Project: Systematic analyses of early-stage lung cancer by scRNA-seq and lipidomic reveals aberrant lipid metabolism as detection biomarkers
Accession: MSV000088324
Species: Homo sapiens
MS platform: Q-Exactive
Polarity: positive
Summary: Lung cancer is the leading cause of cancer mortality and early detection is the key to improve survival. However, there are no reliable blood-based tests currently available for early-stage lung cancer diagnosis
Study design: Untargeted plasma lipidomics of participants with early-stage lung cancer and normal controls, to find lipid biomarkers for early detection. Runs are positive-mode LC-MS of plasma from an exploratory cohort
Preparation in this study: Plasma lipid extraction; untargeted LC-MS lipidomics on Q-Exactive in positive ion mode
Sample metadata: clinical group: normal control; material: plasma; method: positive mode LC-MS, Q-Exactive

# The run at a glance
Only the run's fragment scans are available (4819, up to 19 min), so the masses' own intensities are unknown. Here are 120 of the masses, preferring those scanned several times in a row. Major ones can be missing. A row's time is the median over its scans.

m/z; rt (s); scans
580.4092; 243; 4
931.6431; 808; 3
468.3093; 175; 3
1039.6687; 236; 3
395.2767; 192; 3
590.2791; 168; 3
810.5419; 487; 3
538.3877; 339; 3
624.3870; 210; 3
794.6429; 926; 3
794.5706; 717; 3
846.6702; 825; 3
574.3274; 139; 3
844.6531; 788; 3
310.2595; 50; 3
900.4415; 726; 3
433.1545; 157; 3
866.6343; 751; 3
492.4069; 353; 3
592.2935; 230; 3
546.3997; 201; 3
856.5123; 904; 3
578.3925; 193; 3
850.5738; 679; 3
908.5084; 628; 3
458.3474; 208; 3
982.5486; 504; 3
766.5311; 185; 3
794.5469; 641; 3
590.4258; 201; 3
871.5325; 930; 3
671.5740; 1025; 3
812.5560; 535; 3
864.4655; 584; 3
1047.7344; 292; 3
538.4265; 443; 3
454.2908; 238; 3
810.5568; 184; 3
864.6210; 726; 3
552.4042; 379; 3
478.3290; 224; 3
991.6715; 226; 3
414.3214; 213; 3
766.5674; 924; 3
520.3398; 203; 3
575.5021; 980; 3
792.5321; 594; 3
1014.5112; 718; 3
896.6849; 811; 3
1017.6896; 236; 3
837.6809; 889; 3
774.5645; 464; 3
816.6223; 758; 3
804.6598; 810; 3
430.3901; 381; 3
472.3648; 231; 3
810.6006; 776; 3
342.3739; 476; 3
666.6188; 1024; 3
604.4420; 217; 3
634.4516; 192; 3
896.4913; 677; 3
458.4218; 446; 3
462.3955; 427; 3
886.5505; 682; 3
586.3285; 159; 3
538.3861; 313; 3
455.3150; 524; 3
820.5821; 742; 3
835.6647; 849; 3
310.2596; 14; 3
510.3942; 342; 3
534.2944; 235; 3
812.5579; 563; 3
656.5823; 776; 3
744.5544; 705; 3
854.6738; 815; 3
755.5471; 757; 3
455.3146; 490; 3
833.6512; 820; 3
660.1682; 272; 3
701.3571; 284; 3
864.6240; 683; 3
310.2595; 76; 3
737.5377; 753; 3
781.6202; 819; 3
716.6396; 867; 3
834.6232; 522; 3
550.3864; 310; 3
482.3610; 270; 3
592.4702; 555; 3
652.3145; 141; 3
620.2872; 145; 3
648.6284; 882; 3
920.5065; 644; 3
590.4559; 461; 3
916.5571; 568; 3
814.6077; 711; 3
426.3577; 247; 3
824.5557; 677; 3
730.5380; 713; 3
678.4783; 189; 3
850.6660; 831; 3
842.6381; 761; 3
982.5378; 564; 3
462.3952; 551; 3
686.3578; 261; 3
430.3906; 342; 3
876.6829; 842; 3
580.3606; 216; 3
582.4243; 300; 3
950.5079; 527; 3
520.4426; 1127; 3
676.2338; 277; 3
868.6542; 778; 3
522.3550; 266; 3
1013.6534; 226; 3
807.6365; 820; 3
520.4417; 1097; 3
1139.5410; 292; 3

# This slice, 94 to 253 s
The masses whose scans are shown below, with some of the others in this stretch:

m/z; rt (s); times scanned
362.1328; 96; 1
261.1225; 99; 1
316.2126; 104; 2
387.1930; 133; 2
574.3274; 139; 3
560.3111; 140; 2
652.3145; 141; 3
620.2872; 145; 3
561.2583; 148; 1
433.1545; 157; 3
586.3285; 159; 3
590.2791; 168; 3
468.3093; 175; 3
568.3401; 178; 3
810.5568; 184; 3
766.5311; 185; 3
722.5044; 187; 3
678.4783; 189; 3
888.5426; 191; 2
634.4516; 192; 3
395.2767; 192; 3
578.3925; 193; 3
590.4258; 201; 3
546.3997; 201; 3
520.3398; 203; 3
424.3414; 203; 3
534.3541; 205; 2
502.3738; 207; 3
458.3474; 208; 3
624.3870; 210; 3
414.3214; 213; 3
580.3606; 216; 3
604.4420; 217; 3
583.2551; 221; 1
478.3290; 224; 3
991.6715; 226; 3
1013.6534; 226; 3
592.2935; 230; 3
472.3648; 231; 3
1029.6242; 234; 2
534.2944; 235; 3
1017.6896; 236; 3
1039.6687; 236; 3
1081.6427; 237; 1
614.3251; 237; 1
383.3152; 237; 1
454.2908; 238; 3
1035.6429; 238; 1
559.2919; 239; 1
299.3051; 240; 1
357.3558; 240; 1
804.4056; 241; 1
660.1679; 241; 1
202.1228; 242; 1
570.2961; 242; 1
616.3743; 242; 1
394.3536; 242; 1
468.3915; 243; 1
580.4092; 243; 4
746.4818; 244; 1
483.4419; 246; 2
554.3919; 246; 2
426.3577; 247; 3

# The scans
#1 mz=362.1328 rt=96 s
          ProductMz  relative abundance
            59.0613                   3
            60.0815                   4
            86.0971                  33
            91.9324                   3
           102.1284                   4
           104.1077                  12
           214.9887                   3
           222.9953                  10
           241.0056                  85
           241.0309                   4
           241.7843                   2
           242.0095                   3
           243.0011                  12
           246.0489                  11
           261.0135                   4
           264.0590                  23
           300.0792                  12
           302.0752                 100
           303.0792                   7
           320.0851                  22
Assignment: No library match. Formula: undetermined. Fragments with one fitting formula: 104.1077 C5H14NO+, 86.0971 C5H12N+. Possible markers: 86.0971 (leucine or isoleucine immonium).

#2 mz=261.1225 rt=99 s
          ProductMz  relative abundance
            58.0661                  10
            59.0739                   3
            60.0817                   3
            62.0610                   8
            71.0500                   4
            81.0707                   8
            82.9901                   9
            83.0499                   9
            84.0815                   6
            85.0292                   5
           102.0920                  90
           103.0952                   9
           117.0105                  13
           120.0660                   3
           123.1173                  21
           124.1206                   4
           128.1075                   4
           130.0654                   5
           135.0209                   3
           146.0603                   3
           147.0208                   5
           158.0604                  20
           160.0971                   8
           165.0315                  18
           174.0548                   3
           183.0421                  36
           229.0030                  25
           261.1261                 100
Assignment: Best ion formula, uncertain: C14H17N2O3+. A better scan would help confirm this.
Annotated peaks: m/z 58.0661 C3H8N+ | m/z 62.0610 C2H8NO+ | m/z 71.0500 C4H7O+ | m/z 81.0707 C6H9+ | m/z 83.0499 C5H7O+ | m/z 84.0815 C5H10N+ | m/z 85.0292 C4H5O2+ | m/z 102.0920 C5H12NO+ | m/z 130.0654 C9H8N+ | m/z 158.0604 C10H8NO+ | m/z 165.0315 C7H5N2O3+ loss of C7H12 | m/z 261.1261 precursor

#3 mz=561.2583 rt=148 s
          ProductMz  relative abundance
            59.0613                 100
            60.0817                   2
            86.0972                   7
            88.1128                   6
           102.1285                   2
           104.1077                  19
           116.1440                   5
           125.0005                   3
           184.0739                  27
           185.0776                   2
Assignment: Best formula C33H34F2N2O4 as [M+H]+; not identified further.
Annotated peaks: m/z 59.0613 C2H7N2+ | m/z 86.0972 C5H12N+ | m/z 88.1128 C5H14N+ | m/z 104.1077 C5H14NO+ | m/z 116.1440 C7H18N+

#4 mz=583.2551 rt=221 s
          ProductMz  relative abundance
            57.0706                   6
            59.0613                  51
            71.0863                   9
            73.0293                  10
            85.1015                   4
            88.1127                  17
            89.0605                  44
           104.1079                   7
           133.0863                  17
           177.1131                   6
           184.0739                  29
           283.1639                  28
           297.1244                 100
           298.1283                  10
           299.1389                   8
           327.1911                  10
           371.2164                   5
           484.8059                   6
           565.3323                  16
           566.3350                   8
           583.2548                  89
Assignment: Best ion formula, uncertain: C33H35N4O6+.
Annotated peaks: m/z 57.0706 C4H9+ | m/z 59.0613 C2H7N2+ | m/z 71.0863 C5H11+ | m/z 73.0293 C3H5O2+ | m/z 88.1127 C5H14N+ | m/z 104.1079 C5H14NO+ | m/z 283.1639 C9H23N4O6+ | m/z 297.1244 C17H17N2O3+ | m/z 371.2164 C25H27N2O+ | m/z 583.2548 precursor

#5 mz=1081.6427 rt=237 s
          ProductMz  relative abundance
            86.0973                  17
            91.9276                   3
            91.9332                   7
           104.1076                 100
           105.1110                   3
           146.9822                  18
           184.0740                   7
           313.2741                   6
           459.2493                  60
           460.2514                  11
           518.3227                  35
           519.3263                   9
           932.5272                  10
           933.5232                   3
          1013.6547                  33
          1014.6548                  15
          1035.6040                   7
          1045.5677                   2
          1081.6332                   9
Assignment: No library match. Formula: undetermined. Fragments with one fitting formula: 104.1076 C5H14NO+, 86.0973 C5H12N+. Possible markers: 104.1076 (choline).

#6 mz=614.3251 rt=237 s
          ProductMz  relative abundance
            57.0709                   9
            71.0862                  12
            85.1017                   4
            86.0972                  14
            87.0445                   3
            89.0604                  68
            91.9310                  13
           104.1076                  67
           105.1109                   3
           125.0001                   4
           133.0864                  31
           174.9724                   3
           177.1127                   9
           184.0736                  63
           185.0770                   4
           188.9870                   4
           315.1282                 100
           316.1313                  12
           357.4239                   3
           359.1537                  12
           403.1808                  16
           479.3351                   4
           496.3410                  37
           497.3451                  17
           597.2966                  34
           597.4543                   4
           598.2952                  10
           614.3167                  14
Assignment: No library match. Formula: undetermined. Fragments with one fitting formula: 104.1076 C5H14NO+, 89.0604 C4H9O2+, 86.0972 C5H12N+, 71.0862 C5H11+, 57.0709 C4H9+. Possible markers: 104.1076 (choline), 89.0604 (polyethylene glycol unit).

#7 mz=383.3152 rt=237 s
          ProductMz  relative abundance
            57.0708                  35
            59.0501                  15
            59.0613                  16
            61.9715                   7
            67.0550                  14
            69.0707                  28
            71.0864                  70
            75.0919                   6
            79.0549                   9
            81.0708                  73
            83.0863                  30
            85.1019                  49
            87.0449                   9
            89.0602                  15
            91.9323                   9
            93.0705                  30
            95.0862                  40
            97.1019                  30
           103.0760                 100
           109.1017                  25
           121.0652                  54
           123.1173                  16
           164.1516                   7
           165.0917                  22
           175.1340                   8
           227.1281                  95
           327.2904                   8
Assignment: Best ion formula, uncertain: C23H43O4+. Another ion of the same compound would help confirm this.
Annotated peaks: m/z 57.0708 C4H9+ | m/z 59.0501 C3H7O+ | m/z 67.0550 C5H7+ | m/z 69.0707 C5H9+ | m/z 71.0864 C5H11+ | m/z 79.0549 C6H7+ | m/z 81.0708 C6H9+ | m/z 83.0863 C6H11+ | m/z 85.1019 C6H13+ | m/z 87.0449 C4H7O2+ | m/z 93.0705 C7H9+ | m/z 95.0862 C7H11+ | m/z 97.1019 C7H13+ | m/z 103.0760 C5H11O2+ | m/z 109.1017 C8H13+ | m/z 121.0652 C8H9O+ | m/z 123.1173 C9H15+ | m/z 165.0917 C10H13O2+ | m/z 175.1340 C9H19O3+ | m/z 227.1281 C12H19O4+ | m/z 327.2904 C20H39O3+ loss of C3H4O

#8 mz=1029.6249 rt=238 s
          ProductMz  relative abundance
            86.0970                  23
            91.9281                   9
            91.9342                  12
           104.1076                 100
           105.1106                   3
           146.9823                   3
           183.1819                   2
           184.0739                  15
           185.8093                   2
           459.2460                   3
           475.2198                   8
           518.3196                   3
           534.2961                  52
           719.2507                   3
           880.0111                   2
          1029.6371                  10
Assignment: Best ion formula, uncertain: C48H100KN2O14P2+. Another ion of the same compound would help confirm this.
Annotated peaks: m/z 86.0970 C5H12N+ | m/z 104.1076 C5H14NO+ | m/z 1029.6371 precursor

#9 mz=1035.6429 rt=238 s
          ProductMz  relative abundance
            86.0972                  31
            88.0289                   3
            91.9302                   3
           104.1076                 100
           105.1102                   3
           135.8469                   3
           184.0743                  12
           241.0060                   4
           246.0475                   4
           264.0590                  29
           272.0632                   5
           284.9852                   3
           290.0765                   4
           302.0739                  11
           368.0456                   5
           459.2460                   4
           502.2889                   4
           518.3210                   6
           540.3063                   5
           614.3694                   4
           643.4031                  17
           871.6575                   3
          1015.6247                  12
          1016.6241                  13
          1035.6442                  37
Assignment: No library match. Formula: undetermined. Fragments with one fitting formula: 104.1076 C5H14NO+, 86.0972 C5H12N+. Possible markers: 104.1076 (choline).

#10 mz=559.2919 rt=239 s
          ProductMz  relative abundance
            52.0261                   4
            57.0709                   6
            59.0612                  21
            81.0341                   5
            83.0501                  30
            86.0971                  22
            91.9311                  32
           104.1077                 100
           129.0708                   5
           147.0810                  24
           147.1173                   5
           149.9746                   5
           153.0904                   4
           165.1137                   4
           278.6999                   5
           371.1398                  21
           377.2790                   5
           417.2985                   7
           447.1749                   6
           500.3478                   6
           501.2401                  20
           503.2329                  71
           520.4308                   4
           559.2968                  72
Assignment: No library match. Formula: undetermined. Losses from the precursor: C4H8 to 503.2329. Fragments with one fitting formula: 129.0708 C10H9+, 104.1077 C5H14NO+, 86.0971 C5H12N+, 59.0612 C2H7N2+, 57.0709 C4H9+. Possible markers: 104.1077 (choline), 86.0971 (leucine or isoleucine immonium).

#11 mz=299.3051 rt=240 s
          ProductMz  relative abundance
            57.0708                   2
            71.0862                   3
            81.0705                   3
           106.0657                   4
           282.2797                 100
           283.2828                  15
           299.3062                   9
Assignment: Tentatively N-(2-aminoethyl)hexadecanamide, CCCCCCCCCCCCCCCC(=O)NCCN or a related isomer (C18H38N2O, [M+H]+).
Annotated peaks: m/z 282.2797 C18H36NO+ loss of NH3 | m/z 299.3062 precursor

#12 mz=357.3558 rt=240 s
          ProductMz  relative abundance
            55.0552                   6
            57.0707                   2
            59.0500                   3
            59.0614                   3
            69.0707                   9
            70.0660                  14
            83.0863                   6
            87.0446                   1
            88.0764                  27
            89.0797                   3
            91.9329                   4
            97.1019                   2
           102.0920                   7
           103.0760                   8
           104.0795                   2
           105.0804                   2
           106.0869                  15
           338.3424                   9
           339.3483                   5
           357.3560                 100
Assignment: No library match. Formula: undetermined. Losses from the precursor: H2O to 339.3483. Fragments with one fitting formula: 106.0869 C4H12NO2+, 97.1019 C7H13+, 88.0764 C4H10NO+, 83.0863 C6H11+, 70.0660 C4H8N+, 69.0707 C5H9+, 59.0614 C2H7N2+, 59.0500 C3H7O+, 57.0707 C4H9+, 55.0552 C4H7+. Possible markers: 70.0660 (proline immonium).

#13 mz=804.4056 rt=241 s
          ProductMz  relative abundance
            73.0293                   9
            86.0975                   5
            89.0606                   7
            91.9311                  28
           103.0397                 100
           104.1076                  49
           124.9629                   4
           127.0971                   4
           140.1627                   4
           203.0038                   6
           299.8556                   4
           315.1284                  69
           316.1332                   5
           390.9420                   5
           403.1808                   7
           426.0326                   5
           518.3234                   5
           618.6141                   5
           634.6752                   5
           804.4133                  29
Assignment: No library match. Formula: undetermined. Fragments with one fitting formula: 104.1076 C5H14NO+, 103.0397 C4H7O3+, 89.0606 C4H9O2+, 86.0975 C5H12N+, 73.0293 C3H5O2+. Possible markers: 104.1076 (choline).

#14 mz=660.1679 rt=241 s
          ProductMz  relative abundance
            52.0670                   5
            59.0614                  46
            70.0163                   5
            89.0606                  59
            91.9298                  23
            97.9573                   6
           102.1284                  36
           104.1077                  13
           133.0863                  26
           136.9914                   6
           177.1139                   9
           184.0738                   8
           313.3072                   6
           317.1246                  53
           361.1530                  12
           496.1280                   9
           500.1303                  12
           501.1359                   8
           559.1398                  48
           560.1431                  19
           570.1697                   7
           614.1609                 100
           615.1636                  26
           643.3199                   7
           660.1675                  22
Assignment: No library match. Formula: undetermined. Fragments with one fitting formula: 104.1077 C5H14NO+, 102.1284 C6H16N+, 89.0606 C4H9O2+, 59.0614 C2H7N2+. Possible markers: 89.0606 (polyethylene glycol unit).

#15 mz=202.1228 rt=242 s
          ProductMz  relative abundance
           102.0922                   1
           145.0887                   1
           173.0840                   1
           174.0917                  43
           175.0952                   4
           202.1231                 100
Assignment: Tentatively 6-ethoxy-2,4-dimethylquinoline, CCOc1ccc2nc(C)cc(C)c2c1 (C13H15NO, [M+H]+). Likely class: Quinolines and derivatives.
Annotated peaks: m/z 174.0917 C11H12NO+ loss of C2H4 | m/z 202.1231 precursor
Chance of each structure for C13H15NO [M+H]+: 6-ethoxy-2,4-dimethylquinoline, CCOc1ccc2nc(C)cc(C)c2c1 (0.67) | none of these (0.33)

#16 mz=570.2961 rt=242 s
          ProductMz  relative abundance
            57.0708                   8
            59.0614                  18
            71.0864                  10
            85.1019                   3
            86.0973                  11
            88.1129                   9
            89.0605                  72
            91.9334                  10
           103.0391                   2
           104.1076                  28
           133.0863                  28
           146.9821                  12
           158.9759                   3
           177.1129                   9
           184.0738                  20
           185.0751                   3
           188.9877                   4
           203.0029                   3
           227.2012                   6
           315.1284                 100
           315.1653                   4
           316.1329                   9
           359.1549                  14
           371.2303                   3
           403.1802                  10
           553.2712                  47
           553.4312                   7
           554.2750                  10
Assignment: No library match. Formula: undetermined. Losses from the precursor: NH3 to 553.2712. Fragments with one fitting formula: 104.1076 C5H14NO+, 89.0605 C4H9O2+, 88.1129 C5H14N+, 86.0973 C5H12N+, 71.0864 C5H11+, 59.0614 C2H7N2+, 57.0708 C4H9+. Possible markers: 104.1076 (choline), 89.0605 (polyethylene glycol unit).

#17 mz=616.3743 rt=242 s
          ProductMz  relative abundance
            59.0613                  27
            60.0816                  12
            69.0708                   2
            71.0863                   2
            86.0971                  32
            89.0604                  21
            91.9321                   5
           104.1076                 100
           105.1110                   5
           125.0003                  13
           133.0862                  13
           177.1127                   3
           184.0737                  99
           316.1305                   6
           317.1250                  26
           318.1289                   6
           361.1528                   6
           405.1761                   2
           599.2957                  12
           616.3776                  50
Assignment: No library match. Formula: undetermined. Fragments with one fitting formula: 104.1076 C5H14NO+, 89.0604 C4H9O2+, 86.0971 C5H12N+, 60.0816 C3H10N+, 59.0613 C2H7N2+. Possible markers: 104.1076 (choline), 89.0604 (polyethylene glycol unit).

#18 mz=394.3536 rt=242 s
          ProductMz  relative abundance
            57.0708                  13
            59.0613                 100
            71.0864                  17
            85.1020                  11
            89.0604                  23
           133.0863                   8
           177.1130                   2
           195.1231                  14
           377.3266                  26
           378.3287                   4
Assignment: Ion C21H48NO5+, likely [M+NH4]+ of C21H44O5; structure open. Likely class: Organooxygen compounds.
Annotated peaks: m/z 57.0708 C4H9+ | m/z 71.0864 C5H11+ | m/z 85.1020 C6H13+ | m/z 195.1231 C8H19O5+ | m/z 377.3266 C21H45O5+ loss of NH3
Chance of each structure for C21H44O5 [M+NH4]+: 2-[2-[2-(2-tridecoxyethoxy)ethoxy]ethoxy]ethanol, CCCCCCCCCCCCCOCCOCCOCCOCCO (0.31) | CCCCCCCCCCCC(C)OCCOCCOCCOCCO (in silico) (0.03) | none of these (0.66)

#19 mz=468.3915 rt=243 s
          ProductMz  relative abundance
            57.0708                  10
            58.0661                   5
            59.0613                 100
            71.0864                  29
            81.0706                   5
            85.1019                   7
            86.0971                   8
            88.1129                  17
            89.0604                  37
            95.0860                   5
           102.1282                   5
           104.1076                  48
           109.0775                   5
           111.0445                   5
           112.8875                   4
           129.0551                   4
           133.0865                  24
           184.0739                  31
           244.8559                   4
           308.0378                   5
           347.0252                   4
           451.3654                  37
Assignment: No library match. Formula: undetermined. Losses from the precursor: NH3 to 451.3654. Fragments with one fitting formula: 104.1076 C5H14NO+, 102.1282 C6H16N+, 89.0604 C4H9O2+, 88.1129 C5H14N+, 86.0971 C5H12N+, 85.1019 C6H13+, 71.0864 C5H11+, 59.0613 C2H7N2+, 58.0661 C3H8N+, 57.0708 C4H9+. Possible markers: 104.1076 (choline), 89.0604 (polyethylene glycol unit).

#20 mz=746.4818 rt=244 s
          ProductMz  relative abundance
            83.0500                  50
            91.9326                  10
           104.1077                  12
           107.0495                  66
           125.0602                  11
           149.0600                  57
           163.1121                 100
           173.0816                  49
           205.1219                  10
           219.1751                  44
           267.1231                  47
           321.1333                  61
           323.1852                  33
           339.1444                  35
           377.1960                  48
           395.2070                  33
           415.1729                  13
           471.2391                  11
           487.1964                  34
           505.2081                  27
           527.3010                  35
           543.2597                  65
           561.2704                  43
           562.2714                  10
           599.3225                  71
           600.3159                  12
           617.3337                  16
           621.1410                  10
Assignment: Ion C42H68NO10+, likely [M+NH4]+ of C42H64O10; structure open. Likely class: Benzene and substituted derivatives.
Annotated peaks: m/z 83.0500 C5H7O+ | m/z 107.0495 C7H7O+ | m/z 125.0602 C7H9O2+ | m/z 149.0600 C9H9O2+ | m/z 163.1121 C11H15O+ | m/z 173.0816 C8H13O4+ | m/z 219.1751 C15H23O+ | m/z 267.1231 C14H19O5+ | m/z 321.1333 C17H21O6+ | m/z 323.1852 C18H27O5+ | m/z 339.1444 C17H23O7+ | m/z 377.1960 C21H29O6+ | m/z 395.2070 C21H31O7+ | m/z 471.2391 C27H35O7+ | m/z 505.2081 C26H33O10+ | m/z 527.3010 C31H43O7+ | m/z 561.2704 C30H41O10+ | m/z 617.3337 C34H49O10+
Chance of each structure for C42H64O10 [M+NH4]+: CC(C)(C)c1cc(CCC(=O)OCC(CO)(COC(=O)CCO)COC(=O)CCc2cc(C(C)(C)C)c(O)c(C(C)(C)C)c2)cc(C(C)(C)C)c1O (in silico) (0.08) | CC(C)(C)c1cc(CCC(=O)OCC(CO)(COCCC(=O)O)COC(=O)CCc2cc(C(C)(C)C)c(O)c(C(C)(C)C)c2)cc(C(C)(C)C)c1O (in silico) (0.07) | none of these (0.85)

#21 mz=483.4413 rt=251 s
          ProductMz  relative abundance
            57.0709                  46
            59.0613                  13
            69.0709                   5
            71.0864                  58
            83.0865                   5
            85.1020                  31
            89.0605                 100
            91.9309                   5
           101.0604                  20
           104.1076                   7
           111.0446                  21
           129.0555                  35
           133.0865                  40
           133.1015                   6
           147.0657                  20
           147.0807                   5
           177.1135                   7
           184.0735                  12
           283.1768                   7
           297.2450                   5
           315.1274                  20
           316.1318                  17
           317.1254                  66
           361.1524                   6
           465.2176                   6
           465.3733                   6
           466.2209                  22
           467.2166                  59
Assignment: Best ion formula, uncertain: C30H59O4+. Likely class: Fatty Acyls.
Annotated peaks: m/z 57.0709 C4H9+ | m/z 69.0709 C5H9+ | m/z 71.0864 C5H11+ | m/z 83.0865 C6H11+ | m/z 85.1020 C6H13+ | m/z 101.0604 C5H9O2+ | m/z 111.0446 C6H7O2+ | m/z 129.0555 C6H9O3+ | m/z 133.1015 C10H13+ | m/z 147.0657 C6H11O4+ | m/z 147.0807 C10H11O+ | m/z 297.2450 C18H33O3+
Chance of each structure for C30H58O4 [M+H]+: didodecyl hexanedioate, CCCCCCCCCCCCOC(=O)CCCCC(=O)OCCCCCCCCCCCC (0.05) | bis(10-methylundecyl) hexanedioate, CC(C)CCCCCCCCCOC(=O)CCCCC(=O)OCCCCCCCCCC(C)C (0.05) | none of these (0.90)

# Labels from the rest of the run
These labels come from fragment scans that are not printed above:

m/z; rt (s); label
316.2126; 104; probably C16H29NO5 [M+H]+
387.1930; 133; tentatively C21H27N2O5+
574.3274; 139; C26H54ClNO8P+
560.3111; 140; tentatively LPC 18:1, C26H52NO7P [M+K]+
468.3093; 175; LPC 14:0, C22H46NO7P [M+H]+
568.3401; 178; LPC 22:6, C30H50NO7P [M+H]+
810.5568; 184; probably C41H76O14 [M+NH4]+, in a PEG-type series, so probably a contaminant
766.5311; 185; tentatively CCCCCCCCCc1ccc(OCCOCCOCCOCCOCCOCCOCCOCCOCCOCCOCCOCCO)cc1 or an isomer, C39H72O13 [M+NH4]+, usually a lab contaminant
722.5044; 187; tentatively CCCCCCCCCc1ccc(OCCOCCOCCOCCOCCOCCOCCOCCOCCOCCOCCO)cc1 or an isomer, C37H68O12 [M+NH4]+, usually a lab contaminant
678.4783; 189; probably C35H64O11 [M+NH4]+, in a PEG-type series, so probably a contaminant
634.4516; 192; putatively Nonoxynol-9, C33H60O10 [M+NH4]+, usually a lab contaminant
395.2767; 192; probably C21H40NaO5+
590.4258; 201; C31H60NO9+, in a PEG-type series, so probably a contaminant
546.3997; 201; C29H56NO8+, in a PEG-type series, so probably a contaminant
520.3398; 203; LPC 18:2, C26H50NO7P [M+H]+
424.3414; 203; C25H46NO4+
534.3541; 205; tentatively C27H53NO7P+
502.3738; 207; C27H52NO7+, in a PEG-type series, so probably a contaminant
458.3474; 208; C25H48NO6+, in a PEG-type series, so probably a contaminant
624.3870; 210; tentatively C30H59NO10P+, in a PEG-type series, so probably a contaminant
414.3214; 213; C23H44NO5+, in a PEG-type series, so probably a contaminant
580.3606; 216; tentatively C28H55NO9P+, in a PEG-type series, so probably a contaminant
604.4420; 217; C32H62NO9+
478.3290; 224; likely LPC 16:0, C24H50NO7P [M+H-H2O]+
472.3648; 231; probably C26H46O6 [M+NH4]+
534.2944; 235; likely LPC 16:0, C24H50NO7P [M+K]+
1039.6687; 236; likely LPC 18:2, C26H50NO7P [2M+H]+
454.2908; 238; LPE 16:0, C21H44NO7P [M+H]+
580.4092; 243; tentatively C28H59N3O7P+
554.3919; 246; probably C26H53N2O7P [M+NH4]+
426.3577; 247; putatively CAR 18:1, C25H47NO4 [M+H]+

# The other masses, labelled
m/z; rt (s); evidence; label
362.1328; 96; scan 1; no label
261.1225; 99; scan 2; tentatively C14H17N2O3+
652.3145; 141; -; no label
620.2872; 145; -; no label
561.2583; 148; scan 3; probably C33H34F2N2O4 [M+H]+
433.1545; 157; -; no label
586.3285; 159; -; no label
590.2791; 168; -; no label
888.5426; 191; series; likely an ethoxylated polymer, one of a series with steps of C2H4O
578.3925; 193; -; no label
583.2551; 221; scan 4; tentatively C33H35N4O6+
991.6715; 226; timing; probably [2M+H]+ of the molecule that gives 478.3290 (likely LPC 16:0)
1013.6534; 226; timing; probably [2M+Na]+ of the molecule that gives 478.3290 (likely LPC 16:0)
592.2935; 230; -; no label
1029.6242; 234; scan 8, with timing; probably [2M+K]+ of the molecule that gives 534.2944 (likely LPC 16:0)
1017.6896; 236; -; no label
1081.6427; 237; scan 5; no label
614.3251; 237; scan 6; no label
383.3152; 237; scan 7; tentatively C23H43O4+
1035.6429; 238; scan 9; no label
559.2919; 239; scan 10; no label
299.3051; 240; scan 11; tentatively N-(2-aminoethyl)hexadecanamide or an isomer, C18H38N2O [M+H]+, usually a lab contaminant
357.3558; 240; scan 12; no label
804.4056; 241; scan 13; no label
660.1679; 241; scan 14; no label
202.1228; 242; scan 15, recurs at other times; tentatively 6-ethoxy-2,4-dimethylquinoline, C13H15NO [M+H]+ (perhaps background, or a peak's tail)
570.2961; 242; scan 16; no label
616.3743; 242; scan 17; no label
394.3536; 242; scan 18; probably C21H44O5 [M+NH4]+
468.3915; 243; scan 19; no label
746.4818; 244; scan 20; probably C42H64O10 [M+NH4]+
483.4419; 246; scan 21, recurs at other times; tentatively C30H59O4+ (perhaps background, or a peak's tail)

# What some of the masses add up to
- At 224 s, 3 masses probably come from one molecule, likely LPC 16:0 (C24H50NO7P): 478.3290 [M+H-H2O]+, 991.6715 [2M+H]+ and 1013.6534 [2M+Na]+.
- At 235 s, 2 masses probably come from one molecule, likely LPC 16:0 (C24H50NO7P): 534.2944 [M+K]+ and 1029.6242 [2M+K]+.